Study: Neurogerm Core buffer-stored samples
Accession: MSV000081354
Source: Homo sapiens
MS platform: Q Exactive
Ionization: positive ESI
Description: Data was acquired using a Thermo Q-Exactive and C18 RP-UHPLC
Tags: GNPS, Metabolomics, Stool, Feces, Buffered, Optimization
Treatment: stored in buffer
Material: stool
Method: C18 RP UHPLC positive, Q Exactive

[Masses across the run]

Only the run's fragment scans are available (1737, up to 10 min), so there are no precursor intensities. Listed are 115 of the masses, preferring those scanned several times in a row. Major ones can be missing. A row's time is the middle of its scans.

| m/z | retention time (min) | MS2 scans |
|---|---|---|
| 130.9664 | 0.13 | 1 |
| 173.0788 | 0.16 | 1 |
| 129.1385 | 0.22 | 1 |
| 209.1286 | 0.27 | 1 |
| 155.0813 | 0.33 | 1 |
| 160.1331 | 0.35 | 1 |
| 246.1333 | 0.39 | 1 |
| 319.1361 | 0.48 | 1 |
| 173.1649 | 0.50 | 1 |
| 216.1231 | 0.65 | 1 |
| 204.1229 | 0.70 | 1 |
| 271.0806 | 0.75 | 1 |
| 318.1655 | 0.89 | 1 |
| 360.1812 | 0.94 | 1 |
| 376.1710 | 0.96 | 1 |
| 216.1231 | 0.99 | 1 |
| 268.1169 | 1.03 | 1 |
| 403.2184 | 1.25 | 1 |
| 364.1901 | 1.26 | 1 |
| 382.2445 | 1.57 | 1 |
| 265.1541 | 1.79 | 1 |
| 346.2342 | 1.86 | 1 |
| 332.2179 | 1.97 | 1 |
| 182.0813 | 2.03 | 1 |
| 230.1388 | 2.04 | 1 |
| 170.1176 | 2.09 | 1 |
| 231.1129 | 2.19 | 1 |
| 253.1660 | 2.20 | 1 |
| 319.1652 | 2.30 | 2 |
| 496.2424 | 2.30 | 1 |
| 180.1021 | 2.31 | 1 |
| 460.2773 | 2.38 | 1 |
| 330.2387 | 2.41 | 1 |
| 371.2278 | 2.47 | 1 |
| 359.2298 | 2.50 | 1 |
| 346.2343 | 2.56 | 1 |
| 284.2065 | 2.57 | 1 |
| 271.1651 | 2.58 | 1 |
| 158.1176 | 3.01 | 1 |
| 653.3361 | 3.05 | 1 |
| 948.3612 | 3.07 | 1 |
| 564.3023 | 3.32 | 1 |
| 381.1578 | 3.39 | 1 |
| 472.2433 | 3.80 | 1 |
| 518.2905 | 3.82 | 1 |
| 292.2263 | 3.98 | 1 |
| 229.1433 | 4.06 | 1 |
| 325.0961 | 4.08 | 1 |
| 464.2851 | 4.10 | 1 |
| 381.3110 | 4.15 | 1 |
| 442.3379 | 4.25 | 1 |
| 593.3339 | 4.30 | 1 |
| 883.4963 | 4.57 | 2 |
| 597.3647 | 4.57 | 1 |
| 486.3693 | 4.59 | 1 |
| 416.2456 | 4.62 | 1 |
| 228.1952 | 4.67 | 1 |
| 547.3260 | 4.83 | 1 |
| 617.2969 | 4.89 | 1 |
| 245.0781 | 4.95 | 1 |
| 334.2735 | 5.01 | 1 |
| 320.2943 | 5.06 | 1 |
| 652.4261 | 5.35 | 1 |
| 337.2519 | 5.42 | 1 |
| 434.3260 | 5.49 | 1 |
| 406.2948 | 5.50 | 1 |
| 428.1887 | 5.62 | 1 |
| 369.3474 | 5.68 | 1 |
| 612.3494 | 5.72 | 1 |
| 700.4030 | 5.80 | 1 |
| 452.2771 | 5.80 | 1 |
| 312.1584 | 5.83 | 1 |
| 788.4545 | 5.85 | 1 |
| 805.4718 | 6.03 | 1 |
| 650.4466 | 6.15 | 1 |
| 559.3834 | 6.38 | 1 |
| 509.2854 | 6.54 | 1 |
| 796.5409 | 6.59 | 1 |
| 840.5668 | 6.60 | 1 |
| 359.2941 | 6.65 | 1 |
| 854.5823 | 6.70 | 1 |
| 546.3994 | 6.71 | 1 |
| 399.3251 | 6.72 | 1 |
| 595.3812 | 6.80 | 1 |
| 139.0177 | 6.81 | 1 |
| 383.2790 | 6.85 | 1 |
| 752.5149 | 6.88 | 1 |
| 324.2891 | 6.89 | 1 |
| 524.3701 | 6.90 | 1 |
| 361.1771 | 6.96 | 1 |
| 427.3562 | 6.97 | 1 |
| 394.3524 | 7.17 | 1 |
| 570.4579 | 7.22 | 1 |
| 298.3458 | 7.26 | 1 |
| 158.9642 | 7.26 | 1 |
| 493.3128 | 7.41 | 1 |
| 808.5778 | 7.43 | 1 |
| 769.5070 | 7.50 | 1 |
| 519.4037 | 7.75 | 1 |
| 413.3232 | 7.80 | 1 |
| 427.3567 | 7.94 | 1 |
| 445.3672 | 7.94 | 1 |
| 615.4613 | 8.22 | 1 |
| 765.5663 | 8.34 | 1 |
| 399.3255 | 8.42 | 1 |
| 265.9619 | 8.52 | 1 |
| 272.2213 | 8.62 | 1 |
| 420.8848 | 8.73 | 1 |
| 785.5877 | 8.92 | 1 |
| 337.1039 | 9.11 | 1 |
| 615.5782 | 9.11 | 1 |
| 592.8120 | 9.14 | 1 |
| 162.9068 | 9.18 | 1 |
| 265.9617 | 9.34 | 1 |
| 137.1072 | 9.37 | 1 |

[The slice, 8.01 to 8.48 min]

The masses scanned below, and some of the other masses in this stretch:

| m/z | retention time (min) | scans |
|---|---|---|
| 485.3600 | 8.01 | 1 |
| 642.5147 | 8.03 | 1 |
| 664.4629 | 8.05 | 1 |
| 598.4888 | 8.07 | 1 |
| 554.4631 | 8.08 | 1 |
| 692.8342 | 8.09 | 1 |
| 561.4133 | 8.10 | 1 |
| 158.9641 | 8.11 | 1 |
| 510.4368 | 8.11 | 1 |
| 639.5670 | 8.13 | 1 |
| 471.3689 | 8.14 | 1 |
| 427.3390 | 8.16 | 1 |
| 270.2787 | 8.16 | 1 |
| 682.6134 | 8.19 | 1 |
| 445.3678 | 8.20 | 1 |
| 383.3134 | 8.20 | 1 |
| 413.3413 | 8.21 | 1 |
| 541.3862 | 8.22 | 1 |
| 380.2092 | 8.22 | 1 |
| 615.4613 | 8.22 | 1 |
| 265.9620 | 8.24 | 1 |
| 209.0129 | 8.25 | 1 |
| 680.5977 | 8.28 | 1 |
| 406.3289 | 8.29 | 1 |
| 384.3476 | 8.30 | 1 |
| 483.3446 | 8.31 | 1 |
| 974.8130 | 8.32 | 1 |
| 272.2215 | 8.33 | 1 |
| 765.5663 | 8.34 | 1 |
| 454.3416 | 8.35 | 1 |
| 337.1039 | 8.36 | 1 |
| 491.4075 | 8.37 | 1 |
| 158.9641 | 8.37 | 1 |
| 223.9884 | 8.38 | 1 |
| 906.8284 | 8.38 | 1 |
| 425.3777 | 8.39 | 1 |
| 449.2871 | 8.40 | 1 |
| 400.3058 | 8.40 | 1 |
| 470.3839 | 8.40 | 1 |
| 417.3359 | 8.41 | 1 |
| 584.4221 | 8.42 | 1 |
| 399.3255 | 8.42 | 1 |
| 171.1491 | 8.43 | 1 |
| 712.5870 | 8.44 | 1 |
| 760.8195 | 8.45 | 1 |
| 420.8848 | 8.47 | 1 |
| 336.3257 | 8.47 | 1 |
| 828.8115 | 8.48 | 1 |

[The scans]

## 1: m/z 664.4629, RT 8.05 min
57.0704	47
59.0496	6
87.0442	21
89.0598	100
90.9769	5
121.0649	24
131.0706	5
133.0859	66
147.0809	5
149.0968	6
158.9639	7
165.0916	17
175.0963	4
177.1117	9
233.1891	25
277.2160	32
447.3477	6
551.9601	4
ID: Ion C34H66NO11+, likely [M+NH4]+ of C34H62O11; structure open.
Ranked candidates for C34H62O11 [M+NH4]+: 0.48 Oxtoxynol-10, CC(C)(C)CC(C)(C)c1ccc(OCCOCCOCCOCCOCCOCCOCCOCCOCCOCCO)cc1; 0.10 CCCCCCCCc1ccc(OCCOCCOCCOCCOCCOCCOCCOCCOCCOCCO)cc1; 0.42 not listed
Fragment ions: 277.2160 C18H29O2+; 233.1891 C16H25O+; 177.1117 C8H17O4+; 175.0963 C8H15O4+; 165.0916 C10H13O2+; 149.0968 C10H13O+; 147.0809 C10H11O+; 133.0859 C6H13O3+; 131.0706 C6H11O3+; 121.0649 C8H9O+; 89.0598 C4H9O2+; 87.0442 C4H7O2+; 59.0496 C3H7O+; 57.0704 C4H9+

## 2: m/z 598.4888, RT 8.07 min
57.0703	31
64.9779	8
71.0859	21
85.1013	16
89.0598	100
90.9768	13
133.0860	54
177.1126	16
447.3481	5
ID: [M+NH4]+ of C31H64O9; a weak lead is CCCCCCCCCCCCCCCOCCOCCOCCOCCOCCOCCOCCOCCO or something close to it. Class: Organooxygen compounds.
Fragment ions: 85.1013 C6H13+; 71.0859 C5H11+; 57.0703 C4H9+

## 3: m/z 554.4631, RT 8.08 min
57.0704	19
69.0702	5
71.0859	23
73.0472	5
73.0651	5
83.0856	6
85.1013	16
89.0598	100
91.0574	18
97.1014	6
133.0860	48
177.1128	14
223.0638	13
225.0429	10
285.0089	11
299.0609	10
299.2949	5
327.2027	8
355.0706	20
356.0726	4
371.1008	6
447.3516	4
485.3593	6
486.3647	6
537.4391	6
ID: [M+NH4]+ of C29H60O8; a weak lead is CCCCCCCCCCCCCCCOCCOCCOCCOCCOCCOCCOCCO or something close to it.
Fragment ions: 327.2027 C14H31O8+; 299.2949 C19H39O2+; 97.1014 C7H13+; 85.1013 C6H13+; 83.0856 C6H11+; 73.0651 C4H9O+; 71.0859 C5H11+; 69.0702 C5H9+; 57.0704 C4H9+

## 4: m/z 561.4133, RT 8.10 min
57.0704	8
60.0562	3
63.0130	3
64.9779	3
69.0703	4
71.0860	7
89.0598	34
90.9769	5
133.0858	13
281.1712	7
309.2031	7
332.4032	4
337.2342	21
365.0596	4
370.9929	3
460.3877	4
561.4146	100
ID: Small ions: 89.0598 C4H9O2+, 71.0860 C5H11+, 69.0703 C5H9+, 57.0704 C4H9+. Commonly read as 89.0598 (polyethylene glycol unit), though other structures fit. No formula scored well. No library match.

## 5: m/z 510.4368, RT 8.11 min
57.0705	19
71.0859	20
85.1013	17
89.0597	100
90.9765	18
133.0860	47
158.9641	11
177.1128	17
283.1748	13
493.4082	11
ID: [M+NH4]+ of C27H56O7; a weak lead is CCCCCCCCCCCCCCCOCCOCCOCCOCCOCCOCCO or something close to it.
Fragment ions: 493.4082 C27H57O7+ (NH3 lost); 283.1748 C12H27O7+; 85.1013 C6H13+; 71.0859 C5H11+; 57.0705 C4H9+

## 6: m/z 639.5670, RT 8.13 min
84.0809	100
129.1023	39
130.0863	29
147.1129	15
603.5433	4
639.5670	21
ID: Ion C38H75N2O5+, likely [M+H]+ of C38H74N2O5; structure open.
Ranked candidates for C38H74N2O5 [M+H]+: 0.06 CCCCCCCCCCCCCCCC(=O)OC(CCCCCCCCCCCCC)CC(=O)NC(CCCCN)C(=O)O (in silico); 0.04 NCCCCC(NC(=O)CCCCCCCCCCCCCCCCCCCCCCCCCCCCCCC(=O)O)C(=O)O (in silico); 0.90 not listed
Fragment ions: 639.5670 C38H75N2O5+ precursor; 603.5433 C38H71N2O3+ (2 H2O lost); 147.1129 C6H15N2O2+; 130.0863 C6H12NO2+; 129.1023 C6H13N2O+; 84.0809 C5H10N+

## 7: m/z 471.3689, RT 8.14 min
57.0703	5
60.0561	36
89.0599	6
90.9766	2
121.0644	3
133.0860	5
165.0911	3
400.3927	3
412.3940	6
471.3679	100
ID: Small ions: 133.0860 C6H13O3+, 89.0599 C4H9O2+, 57.0703 C4H9+. Commonly read as 133.0860 (polyethylene glycol unit), 89.0599 (polyethylene glycol unit), though other structures fit. No formula scored well. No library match.

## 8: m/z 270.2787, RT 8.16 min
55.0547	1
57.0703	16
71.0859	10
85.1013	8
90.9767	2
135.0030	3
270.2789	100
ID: Ion formula C17H36NO+; adduct and structure open.
Fragment ions: 270.2789 C17H36NO+ precursor; 85.1013 C6H13+; 71.0859 C5H11+; 57.0703 C4H9+; 55.0547 C4H7+

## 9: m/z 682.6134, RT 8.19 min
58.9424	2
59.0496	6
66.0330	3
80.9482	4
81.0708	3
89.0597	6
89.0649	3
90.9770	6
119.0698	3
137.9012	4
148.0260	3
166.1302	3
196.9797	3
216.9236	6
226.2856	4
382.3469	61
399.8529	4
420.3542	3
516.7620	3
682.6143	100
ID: Small ions: 119.0698 C5H11O3+, 89.0597 C4H9O2+, 59.0496 C3H7O+. Tentative formulas, best first: C45H80NO3+ 0.37. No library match.

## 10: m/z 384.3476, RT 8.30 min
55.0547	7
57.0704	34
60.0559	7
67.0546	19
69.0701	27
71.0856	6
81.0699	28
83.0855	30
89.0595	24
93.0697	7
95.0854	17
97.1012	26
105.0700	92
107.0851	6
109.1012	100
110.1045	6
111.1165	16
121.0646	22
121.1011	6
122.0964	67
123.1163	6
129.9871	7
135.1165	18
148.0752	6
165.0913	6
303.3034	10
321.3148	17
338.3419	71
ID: Ion C23H46NO3+, likely [M+H]+ of C23H45NO3; structure open.
Ranked candidates for C23H45NO3 [M+H]+: 0.23 23-amino-23-oxotricosanoic acid, NC(=O)CCCCCCCCCCCCCCCCCCCCCC(=O)O; 0.77 not listed
Fragment ions: 338.3419 C22H44NO+ (CH2O2 lost); 321.3148 C22H41O+ (CH5NO2 lost); 303.3034 C22H39+; 165.0913 C10H13O2+; 135.1165 C10H15+; 123.1163 C9H15+; 122.0964 C8H12N+; 121.1011 C9H13+; 121.0646 C8H9O+; 111.1165 C8H15+; 109.1012 C8H13+; 107.0851 C8H11+; 105.0700 C8H9+; 97.1012 C7H13+; 95.0854 C7H11+; 93.0697 C7H9+; 83.0855 C6H11+; 81.0699 C6H9+; 71.0856 C5H11+; 69.0701 C5H9+; 67.0546 C5H7+; 57.0704 C4H9+; 55.0547 C4H7+

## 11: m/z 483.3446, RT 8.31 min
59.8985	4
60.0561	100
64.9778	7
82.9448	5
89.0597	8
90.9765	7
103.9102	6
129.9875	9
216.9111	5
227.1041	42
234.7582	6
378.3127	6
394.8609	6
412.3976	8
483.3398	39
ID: Tentative composition C29H48NaO4+. Another ion of the same compound would help confirm this.
Fragment ions: 483.3398 C29H48NaO4+ precursor; 227.1041 C13H16NaO2+

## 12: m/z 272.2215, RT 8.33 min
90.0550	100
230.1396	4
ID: Ion C15H30NO3+, likely [M+H]+ of C15H29NO3; structure open. Class: Carboxylic acids and derivatives.
Ranked candidates for C15H29NO3 [M+H]+: 0.07 2-(dodecanoylamino)propanoic acid, CCCCCCCCCCCC(=O)NC(C)C(=O)O; 0.06 N-Dodecanoyl-N-methylglycine, CCCCCCCCCCCC(=O)N(C)CC(=O)O; 0.87 not listed
Fragment ions: 90.0550 C3H8NO2+

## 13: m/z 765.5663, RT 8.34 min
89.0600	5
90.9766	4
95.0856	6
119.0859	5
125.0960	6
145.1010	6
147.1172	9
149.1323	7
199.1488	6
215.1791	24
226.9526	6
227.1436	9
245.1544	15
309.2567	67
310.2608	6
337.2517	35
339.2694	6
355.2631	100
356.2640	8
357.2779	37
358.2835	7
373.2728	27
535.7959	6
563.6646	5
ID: Tentative composition C48H77O7+.
Ranked candidates for C48H76O7 [M+H]+: 0.29 CC(CCC(=O)OC1CCC2(C)C(CCC3C2CC(O)C2(C)C(C(C)CCC(=O)O)CCC32)C1)C1CCC2C3CCC4CC(O)CCC4(C)C3CC(=O)C12C; 0.04 CC(CCC(=O)O)C1CCC2C3C(O)CC4CC(OC(=O)CCC(C)C5CCC6C7CCC8CC(O)CCC8(C)C7CC(=O)C56C)CCC4(C)C3CCC12C (in silico); 0.67 not listed
Fragment ions: 373.2728 C24H37O3+; 357.2779 C24H37O2+; 355.2631 C24H35O2+; 339.2694 C24H35O+; 337.2517 C24H33O+; 309.2567 C23H33+; 245.1544 C16H21O2+; 227.1436 C16H19O+; 215.1791 C16H23+; 199.1488 C15H19+; 149.1323 C11H17+; 147.1172 C11H15+; 145.1010 C11H13+; 125.0960 C8H13O+; 119.0859 C9H11+; 95.0856 C7H11+

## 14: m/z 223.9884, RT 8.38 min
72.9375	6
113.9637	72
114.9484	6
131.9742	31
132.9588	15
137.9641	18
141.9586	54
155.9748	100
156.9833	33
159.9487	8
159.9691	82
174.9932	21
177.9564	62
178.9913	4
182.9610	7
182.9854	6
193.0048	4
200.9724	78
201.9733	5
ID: Reads as inorganic or metal-containing ion.

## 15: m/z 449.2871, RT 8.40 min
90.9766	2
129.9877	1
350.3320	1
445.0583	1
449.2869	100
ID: Ion formula C24H42NaO6+; adduct and structure open. Another ion of the same compound would help confirm this.

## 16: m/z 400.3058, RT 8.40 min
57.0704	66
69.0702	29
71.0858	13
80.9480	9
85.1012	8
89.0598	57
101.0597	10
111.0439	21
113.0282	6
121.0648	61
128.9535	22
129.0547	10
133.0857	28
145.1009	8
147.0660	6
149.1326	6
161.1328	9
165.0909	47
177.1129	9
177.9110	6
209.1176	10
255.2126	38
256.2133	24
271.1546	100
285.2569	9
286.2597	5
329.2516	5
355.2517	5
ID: [M+NH4]+ of C22H38O5; a weak lead is Triton X-45(n=4), CC(C)(C)CC(C)(C)c1ccc(OCCOCCOCCOCCO)cc1 or something close to it.
Ranked candidates for C22H38O5 [M+NH4]+: 0.43 Triton X-45(n=4), CC(C)(C)CC(C)(C)c1ccc(OCCOCCOCCOCCO)cc1; 0.57 not listed
Fragment ions: 285.2569 C21H33+; 271.1546 C14H23O5+; 209.1176 C12H17O3+; 165.0909 C10H13O2+; 161.1328 C12H17+; 149.1326 C11H17+; 147.0660 C6H11O4+; 145.1009 C11H13+; 129.0547 C6H9O3+; 121.0648 C8H9O+; 111.0439 C6H7O2+; 101.0597 C5H9O2+; 85.1012 C6H13+; 71.0858 C5H11+; 69.0702 C5H9+; 57.0704 C4H9+

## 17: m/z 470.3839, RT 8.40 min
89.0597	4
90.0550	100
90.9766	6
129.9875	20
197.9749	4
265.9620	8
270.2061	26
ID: Tentative composition C27H52NO5+.
Fragment ions: 270.2061 C15H28NO3+; 90.0550 C3H8NO2+

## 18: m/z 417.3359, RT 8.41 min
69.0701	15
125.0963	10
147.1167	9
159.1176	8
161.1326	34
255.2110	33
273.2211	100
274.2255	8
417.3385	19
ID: Putatively Tigogenin (C27H44O3, [M+H]+): CC1CCC2(OC1)OC1CC3C4CCC5CC(O)CCC5(C)C4CCC3(C)C1C2C Regioisomers cannot be ruled out by MS2.
Fragment ions: 417.3385 C27H45O3+ precursor; 273.2211 C19H29O+; 255.2110 C19H27+; 161.1326 C12H17+; 159.1176 C12H15+; 147.1167 C11H15+; 125.0963 C8H13O+; 69.0701 C5H9+

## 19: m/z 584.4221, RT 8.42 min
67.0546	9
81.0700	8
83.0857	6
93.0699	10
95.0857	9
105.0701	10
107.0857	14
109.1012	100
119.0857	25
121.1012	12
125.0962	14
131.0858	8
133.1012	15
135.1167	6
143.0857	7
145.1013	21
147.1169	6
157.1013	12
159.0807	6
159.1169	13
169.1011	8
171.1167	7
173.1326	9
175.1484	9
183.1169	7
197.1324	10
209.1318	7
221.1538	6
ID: Small ions: 173.1326 C13H17+, 171.1167 C13H15+, 169.1011 C13H13+, 159.1169 C12H15+, 157.1013 C12H13+, 147.1169 C11H15+, 145.1013 C11H13+, 143.0857 C11H11+, 135.1167 C10H15+, 133.1012 C10H13+, 131.0858 C10H11+, 125.0962 C8H13O+, 121.1012 C9H13+, 119.0857 C9H11+, 109.1012 C8H13+, 107.0857 C8H11+, 105.0701 C8H9+, 95.0857 C7H11+, 93.0699 C7H9+, 83.0857 C6H11+, 81.0700 C6H9+, 67.0546 C5H7+. Tentative formulas, best first: C36H59NO3P+ 0.11. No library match.

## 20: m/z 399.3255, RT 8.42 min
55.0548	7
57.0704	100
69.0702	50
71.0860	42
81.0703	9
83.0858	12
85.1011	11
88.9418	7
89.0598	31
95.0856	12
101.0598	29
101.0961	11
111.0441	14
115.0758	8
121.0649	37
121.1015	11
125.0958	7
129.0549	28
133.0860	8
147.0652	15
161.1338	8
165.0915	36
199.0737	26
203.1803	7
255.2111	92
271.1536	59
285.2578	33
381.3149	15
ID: Ion C27H43O2+, likely [M+H]+ of C27H42O2; structure open.
Fragment ions: 381.3149 C27H41O+ (H2O lost); 285.2578 C21H33+; 255.2111 C19H27+; 203.1803 C15H23+; 165.0915 C10H13O2+; 125.0958 C8H13O+; 121.1015 C9H13+; 121.0649 C8H9O+; 115.0758 C6H11O2+; 111.0441 C6H7O2+; 101.0961 C6H13O+; 101.0598 C5H9O2+; 95.0856 C7H11+; 85.1011 C6H13+; 83.0858 C6H11+; 81.0703 C6H9+; 71.0860 C5H11+; 69.0702 C5H9+; 57.0704 C4H9+; 55.0548 C4H7+

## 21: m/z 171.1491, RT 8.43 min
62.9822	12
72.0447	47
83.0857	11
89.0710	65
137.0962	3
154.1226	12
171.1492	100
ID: [M+H]+ of C9H18N2O, probably 3-Cyclohexyl-1,1-dimethylurea, CN(C)C(=O)NC1CCCCC1.
Ranked candidates for C9H18N2O [M+H]+: 0.71 3-Cyclohexyl-1,1-dimethylurea, CN(C)C(=O)NC1CCCCC1; 0.29 not listed
Fragment ions: 171.1492 C9H19N2O+ precursor; 154.1226 C9H16NO+ (NH3 lost); 89.0710 C3H9N2O+ (C6H10 lost); 83.0857 C6H11+ (*C1CCCCC1); 72.0447 C3H6NO+ (C6H13N lost)

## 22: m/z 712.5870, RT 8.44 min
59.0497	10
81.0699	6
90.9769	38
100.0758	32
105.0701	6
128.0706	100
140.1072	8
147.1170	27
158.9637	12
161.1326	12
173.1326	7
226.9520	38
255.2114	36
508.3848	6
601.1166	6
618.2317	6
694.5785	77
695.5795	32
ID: Losses from the precursor: H2O to 694.5785. Small ions: 173.1326 C13H17+, 161.1326 C12H17+, 147.1170 C11H15+, 140.1072 C8H14NO+, 128.0706 C6H10NO2+, 105.0701 C8H9+, 100.0758 C5H10NO+, 81.0699 C6H9+, 59.0497 C3H7O+. No formula scored well. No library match.

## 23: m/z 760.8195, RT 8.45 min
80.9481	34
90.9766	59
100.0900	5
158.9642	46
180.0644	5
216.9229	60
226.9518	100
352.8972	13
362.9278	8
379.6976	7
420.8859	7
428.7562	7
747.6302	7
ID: Likely salt cluster ion: C10H10O20ClNa12+.

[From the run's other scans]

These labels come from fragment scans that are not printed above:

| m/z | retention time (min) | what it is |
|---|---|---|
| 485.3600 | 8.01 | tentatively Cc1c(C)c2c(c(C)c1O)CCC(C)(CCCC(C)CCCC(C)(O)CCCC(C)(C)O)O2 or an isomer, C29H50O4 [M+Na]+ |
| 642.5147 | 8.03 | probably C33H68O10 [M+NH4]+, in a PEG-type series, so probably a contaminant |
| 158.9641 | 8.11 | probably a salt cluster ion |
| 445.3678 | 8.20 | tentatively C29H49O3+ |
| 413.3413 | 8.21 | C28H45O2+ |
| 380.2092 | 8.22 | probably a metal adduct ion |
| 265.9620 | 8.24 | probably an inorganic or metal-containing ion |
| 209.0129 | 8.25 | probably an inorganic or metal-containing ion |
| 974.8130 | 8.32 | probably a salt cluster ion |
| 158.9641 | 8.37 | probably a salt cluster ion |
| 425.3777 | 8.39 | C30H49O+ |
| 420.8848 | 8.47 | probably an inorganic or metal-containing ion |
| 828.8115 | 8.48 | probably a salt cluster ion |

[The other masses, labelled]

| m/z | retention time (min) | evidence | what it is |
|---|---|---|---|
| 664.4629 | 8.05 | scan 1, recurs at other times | probably C34H62O11 [M+NH4]+ (perhaps background, or a peak's tail) |
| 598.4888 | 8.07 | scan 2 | tentatively CCCCCCCCCCCCCCCOCCOCCOCCOCCOCCOCCOCCOCCO or an isomer, C31H64O9 [M+NH4]+, usually a lab contaminant |
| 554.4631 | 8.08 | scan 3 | tentatively CCCCCCCCCCCCCCCOCCOCCOCCOCCOCCOCCOCCO or an isomer, C29H60O8 [M+NH4]+, usually a lab contaminant |
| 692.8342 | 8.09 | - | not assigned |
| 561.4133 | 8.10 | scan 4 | not assigned |
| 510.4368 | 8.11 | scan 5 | tentatively CCCCCCCCCCCCCCCOCCOCCOCCOCCOCCOCCO or an isomer, C27H56O7 [M+NH4]+, usually a lab contaminant |
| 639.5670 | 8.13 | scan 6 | probably C38H74N2O5 [M+H]+ |
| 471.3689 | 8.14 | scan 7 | not assigned |
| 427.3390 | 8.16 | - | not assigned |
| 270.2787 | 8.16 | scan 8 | C17H36NO+ |
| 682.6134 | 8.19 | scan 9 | not assigned |
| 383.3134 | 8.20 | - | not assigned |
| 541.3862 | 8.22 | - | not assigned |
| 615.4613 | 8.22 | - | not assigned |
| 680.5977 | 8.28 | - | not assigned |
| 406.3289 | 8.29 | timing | probably [M+Na]+ of the molecule that gives 384.3476 (C23H45NO3) |
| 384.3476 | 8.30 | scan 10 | probably C23H45NO3 [M+H]+ |
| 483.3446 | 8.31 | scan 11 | tentatively C29H48NaO4+ |
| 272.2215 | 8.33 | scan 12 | probably C15H29NO3 [M+H]+ |
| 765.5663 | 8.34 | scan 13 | tentatively C48H77O7+ |
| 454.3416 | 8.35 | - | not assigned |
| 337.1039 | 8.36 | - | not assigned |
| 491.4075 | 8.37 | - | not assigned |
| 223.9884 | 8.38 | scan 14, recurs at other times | probably an inorganic or metal-containing ion (perhaps background, or a peak's tail) |
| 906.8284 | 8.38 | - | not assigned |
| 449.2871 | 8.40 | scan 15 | probably C24H42NaO6+ |
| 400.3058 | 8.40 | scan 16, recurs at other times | tentatively Triton X-45(n=4) or an isomer, C22H38O5 [M+NH4]+, usually a lab contaminant (perhaps background, or a peak's tail) |
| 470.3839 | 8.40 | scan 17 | tentatively C27H52NO5+ |
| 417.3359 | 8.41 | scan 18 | putatively Tigogenin, C27H44O3 [M+H]+ |
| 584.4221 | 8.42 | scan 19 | not assigned |
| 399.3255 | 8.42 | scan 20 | probably C27H42O2 [M+H]+ |
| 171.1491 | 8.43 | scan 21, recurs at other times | likely 3-Cyclohexyl-1,1-dimethylurea, C9H18N2O [M+H]+ (perhaps background, or a peak's tail) |
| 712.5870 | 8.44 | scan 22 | not assigned |
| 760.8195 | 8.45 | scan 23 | probably a salt cluster ion |
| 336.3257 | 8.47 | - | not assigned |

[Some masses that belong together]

- At 8.30 min, 2 masses probably come from one molecule, C23H45NO3: 384.3476 [M+H]+ and 406.3289 [M+Na]+.